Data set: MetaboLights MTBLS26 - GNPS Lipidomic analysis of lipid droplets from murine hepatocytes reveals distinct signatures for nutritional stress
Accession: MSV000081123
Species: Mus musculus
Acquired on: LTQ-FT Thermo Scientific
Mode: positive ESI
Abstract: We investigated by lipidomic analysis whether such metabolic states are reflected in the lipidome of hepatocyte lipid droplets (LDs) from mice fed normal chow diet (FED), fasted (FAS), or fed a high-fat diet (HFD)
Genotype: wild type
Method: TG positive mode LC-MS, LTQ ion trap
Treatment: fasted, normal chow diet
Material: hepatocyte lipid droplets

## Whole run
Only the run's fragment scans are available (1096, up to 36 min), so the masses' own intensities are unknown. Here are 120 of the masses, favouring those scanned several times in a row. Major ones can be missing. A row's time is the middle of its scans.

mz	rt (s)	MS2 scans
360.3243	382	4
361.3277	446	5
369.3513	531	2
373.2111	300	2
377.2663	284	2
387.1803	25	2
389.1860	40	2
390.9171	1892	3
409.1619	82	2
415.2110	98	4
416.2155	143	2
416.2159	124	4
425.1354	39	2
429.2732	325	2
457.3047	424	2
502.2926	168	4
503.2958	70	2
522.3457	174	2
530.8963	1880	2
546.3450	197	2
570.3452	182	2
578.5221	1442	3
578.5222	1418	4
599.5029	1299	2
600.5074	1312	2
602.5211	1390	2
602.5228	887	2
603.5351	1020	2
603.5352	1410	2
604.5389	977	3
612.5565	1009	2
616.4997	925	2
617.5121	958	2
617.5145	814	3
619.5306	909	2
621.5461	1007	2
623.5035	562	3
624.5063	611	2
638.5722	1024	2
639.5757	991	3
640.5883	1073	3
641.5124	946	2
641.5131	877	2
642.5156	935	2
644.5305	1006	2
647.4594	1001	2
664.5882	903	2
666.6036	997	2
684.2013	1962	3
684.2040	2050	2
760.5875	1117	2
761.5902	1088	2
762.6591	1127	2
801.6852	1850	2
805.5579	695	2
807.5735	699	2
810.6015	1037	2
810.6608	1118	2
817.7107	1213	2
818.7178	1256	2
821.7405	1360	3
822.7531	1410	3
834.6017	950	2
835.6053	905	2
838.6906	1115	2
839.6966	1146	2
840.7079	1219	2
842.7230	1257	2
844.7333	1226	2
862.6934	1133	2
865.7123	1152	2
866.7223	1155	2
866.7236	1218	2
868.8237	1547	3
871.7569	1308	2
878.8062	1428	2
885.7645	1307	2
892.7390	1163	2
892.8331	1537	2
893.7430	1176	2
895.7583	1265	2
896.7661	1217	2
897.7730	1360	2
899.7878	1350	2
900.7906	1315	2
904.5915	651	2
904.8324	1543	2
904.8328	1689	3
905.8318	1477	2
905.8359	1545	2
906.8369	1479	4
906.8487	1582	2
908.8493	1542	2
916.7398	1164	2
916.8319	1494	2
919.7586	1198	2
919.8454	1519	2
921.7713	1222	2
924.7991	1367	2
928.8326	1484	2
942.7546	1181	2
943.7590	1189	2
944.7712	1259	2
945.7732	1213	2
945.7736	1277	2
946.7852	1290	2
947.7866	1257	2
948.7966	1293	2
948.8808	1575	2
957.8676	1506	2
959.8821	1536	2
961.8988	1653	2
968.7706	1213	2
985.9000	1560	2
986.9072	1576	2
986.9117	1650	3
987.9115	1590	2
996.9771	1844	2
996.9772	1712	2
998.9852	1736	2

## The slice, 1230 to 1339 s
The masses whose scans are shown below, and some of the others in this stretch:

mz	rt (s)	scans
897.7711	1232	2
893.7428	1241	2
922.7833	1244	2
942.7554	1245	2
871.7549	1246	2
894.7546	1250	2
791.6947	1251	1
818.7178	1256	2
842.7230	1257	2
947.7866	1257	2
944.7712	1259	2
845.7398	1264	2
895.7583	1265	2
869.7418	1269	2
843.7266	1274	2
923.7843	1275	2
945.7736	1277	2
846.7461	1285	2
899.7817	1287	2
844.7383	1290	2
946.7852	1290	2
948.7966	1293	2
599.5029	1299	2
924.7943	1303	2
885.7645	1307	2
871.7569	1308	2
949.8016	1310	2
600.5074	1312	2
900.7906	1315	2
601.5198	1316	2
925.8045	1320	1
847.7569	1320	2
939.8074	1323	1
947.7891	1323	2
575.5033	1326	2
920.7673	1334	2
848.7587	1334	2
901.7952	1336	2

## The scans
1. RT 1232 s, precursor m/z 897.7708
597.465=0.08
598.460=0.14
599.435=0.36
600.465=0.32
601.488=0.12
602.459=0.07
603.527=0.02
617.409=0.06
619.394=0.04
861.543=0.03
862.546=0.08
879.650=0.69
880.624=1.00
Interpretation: Best ion formula, uncertain: C57H102NO6+. What was isolated is the M+1 isotope of that ion.

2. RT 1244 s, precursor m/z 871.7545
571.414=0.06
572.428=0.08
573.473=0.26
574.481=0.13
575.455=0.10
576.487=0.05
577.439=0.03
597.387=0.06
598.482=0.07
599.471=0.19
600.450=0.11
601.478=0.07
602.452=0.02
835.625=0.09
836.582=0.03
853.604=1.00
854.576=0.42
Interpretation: Best ion formula, uncertain: C55H100NO6+. What was isolated is the M+1 isotope of that ion.

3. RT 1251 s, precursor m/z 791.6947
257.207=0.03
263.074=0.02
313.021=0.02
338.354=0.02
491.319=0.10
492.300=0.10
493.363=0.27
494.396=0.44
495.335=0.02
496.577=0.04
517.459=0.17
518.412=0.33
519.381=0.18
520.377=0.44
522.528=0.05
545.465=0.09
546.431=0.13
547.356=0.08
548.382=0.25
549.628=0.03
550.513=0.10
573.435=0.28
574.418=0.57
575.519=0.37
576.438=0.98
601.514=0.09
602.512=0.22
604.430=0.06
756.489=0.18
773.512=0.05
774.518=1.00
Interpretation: Best ion formula, uncertain: C49H92NO6+. What was isolated is the M+1 isotope of that ion.

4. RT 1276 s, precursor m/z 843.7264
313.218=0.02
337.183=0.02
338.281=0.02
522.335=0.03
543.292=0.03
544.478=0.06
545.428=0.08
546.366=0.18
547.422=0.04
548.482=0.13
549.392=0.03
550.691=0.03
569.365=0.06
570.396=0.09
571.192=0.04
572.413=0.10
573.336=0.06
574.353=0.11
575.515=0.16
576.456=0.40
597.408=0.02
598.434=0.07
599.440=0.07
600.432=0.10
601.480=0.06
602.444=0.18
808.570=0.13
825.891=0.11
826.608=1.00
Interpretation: Best ion formula, uncertain: C53H96NO6+. What was isolated is the M+1 isotope of that ion.

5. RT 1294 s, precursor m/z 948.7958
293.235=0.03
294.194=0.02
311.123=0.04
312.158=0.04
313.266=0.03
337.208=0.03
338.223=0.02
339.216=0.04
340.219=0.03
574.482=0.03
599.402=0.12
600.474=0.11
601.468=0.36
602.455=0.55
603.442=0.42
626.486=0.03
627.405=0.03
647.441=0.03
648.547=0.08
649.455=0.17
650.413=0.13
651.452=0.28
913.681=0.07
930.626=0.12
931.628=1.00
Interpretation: Best ion formula, uncertain: C61H106NO6+. A better scan would help confirm this. Some main peaks are unassigned, so the spectrum may be mixed.

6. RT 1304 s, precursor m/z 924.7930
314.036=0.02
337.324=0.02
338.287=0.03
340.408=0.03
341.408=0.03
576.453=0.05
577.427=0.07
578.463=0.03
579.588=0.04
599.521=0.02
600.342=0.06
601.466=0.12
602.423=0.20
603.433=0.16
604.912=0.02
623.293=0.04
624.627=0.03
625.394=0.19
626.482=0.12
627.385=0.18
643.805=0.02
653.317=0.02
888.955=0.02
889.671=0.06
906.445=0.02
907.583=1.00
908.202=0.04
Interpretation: Best ion formula, uncertain: C59H106NO6+. A better scan would help confirm this. Some main peaks are unassigned, so the spectrum may be mixed.

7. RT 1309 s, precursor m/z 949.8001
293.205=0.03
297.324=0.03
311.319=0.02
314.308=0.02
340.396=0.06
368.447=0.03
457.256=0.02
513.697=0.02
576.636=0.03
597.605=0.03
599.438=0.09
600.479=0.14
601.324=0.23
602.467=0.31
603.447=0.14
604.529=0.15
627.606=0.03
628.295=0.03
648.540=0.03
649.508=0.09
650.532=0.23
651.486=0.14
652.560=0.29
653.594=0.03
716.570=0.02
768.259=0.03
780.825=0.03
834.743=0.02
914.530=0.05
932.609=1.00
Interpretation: Best ion formula, uncertain: C61H106NO6+. What was isolated is the M+1 isotope of that ion. Confidence 0.70.

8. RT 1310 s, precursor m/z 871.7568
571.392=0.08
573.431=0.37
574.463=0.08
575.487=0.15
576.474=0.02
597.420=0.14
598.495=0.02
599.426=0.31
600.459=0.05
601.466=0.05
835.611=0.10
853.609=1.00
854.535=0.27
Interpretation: Best ion formula, uncertain: C55H100NO6+. What was isolated is the M+1 isotope of that ion.

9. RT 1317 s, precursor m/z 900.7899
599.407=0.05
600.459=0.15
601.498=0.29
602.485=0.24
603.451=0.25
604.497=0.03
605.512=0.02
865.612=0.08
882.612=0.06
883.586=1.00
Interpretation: Best ion formula, uncertain: C57H104NO6+. What was isolated is the M+2 isotope of that ion.

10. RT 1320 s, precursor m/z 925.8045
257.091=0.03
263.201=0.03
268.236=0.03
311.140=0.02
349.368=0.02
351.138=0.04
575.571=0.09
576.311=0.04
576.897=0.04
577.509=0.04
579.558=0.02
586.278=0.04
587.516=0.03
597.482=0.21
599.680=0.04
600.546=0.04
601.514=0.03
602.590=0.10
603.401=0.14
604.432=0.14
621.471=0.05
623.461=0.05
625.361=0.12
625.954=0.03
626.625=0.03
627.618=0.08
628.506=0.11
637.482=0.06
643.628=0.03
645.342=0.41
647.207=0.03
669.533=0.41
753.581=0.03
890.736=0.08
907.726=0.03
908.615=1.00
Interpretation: Best ion formula, uncertain: C59H106NO6+. What was isolated is the M+1 isotope of that ion.

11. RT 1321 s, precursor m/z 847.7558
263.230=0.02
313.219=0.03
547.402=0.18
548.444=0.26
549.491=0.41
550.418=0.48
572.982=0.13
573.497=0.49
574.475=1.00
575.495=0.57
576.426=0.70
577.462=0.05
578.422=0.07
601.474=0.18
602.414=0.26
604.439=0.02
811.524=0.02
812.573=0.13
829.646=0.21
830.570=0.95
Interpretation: Best ion formula, uncertain: C53H100NO6+. What was isolated is the M+1 isotope of that ion.

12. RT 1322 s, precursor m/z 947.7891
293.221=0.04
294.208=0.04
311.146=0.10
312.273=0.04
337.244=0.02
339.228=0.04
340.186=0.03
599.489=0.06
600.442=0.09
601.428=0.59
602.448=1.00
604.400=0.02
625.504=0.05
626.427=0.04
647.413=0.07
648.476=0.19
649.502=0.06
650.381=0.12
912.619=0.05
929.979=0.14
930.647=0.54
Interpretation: Best ion formula, uncertain: C61H104NO6+. What was isolated is the M+1 isotope of that ion. Confidence 0.65.

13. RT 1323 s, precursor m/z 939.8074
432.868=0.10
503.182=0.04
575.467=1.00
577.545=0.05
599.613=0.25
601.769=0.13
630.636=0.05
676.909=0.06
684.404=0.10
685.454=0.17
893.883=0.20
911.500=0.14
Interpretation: Best ion formula, uncertain: C59H107N2O6+. Another ion of the same compound would help confirm this. Confidence 0.67.
Peak assignments:
575.467 = C36H63O5+
577.545 = C40H69N2+

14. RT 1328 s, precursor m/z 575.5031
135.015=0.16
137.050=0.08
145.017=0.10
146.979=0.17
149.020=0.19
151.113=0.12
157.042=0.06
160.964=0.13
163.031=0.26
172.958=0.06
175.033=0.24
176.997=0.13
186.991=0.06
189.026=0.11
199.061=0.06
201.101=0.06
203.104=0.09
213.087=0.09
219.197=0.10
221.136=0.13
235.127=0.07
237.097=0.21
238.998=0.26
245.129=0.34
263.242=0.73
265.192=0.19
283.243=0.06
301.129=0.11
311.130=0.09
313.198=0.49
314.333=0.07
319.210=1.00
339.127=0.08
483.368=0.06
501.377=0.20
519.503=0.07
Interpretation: Best ion formula, uncertain: C37H67O4+. Some main peaks are unassigned, so the spectrum may be mixed.

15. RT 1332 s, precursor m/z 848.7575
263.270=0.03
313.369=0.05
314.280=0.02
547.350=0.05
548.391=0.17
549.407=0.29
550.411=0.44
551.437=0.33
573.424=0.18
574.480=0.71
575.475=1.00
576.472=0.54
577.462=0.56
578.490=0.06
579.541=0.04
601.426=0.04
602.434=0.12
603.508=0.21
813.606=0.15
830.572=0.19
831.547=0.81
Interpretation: Best ion formula, uncertain: C53H100NO6+. What was isolated is the M+2 isotope of that ion.

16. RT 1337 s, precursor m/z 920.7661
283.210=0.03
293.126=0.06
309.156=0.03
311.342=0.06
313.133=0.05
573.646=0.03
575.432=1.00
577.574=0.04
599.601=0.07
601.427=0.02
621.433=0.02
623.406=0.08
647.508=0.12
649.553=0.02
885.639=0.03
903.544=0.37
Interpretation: Best ion formula, uncertain: C59H102NO6+. Confidence 0.57.
Peak assignments:
575.432 = C35H59O6+
599.601 = C38H79O4+
647.508 = C43H67O4+

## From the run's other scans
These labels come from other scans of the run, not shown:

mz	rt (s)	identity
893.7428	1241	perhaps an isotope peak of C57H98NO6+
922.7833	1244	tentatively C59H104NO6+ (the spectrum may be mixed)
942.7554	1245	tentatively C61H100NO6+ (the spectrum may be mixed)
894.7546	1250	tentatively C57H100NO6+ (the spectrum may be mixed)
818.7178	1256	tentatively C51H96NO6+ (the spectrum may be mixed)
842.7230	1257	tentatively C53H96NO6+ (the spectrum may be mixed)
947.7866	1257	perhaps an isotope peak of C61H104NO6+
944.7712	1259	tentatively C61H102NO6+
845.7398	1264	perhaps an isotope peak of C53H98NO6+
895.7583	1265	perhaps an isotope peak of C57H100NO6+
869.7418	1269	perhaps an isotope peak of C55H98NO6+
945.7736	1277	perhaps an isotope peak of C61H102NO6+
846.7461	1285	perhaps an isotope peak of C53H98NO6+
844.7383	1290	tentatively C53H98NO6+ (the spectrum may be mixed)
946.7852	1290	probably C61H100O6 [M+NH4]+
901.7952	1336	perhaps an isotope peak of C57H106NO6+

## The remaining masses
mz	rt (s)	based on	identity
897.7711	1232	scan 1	perhaps an isotope peak of C57H102NO6+
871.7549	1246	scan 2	perhaps an isotope peak of C55H100NO6+
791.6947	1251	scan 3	perhaps an isotope peak of C49H92NO6+
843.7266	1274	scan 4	perhaps an isotope peak of C53H96NO6+
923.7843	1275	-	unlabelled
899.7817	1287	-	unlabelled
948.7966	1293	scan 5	tentatively C61H106NO6+ (the spectrum may be mixed)
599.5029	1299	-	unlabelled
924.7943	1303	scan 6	tentatively C59H106NO6+ (the spectrum may be mixed)
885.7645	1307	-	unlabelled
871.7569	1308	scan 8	perhaps an isotope peak of C55H100NO6+
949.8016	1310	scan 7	perhaps an isotope peak of C61H106NO6+
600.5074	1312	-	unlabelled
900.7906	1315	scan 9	perhaps an isotope peak of C57H104NO6+
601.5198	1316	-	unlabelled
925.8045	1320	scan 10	perhaps an isotope peak of C59H106NO6+
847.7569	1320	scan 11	perhaps an isotope peak of C53H100NO6+
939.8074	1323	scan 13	tentatively C59H107N2O6+
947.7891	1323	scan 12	perhaps an isotope peak of C61H104NO6+
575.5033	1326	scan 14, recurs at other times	tentatively C37H67O4+ (the spectrum may be mixed) (perhaps background, or a peak's tail)
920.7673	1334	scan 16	tentatively C59H102NO6+
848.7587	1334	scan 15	perhaps an isotope peak of C53H100NO6+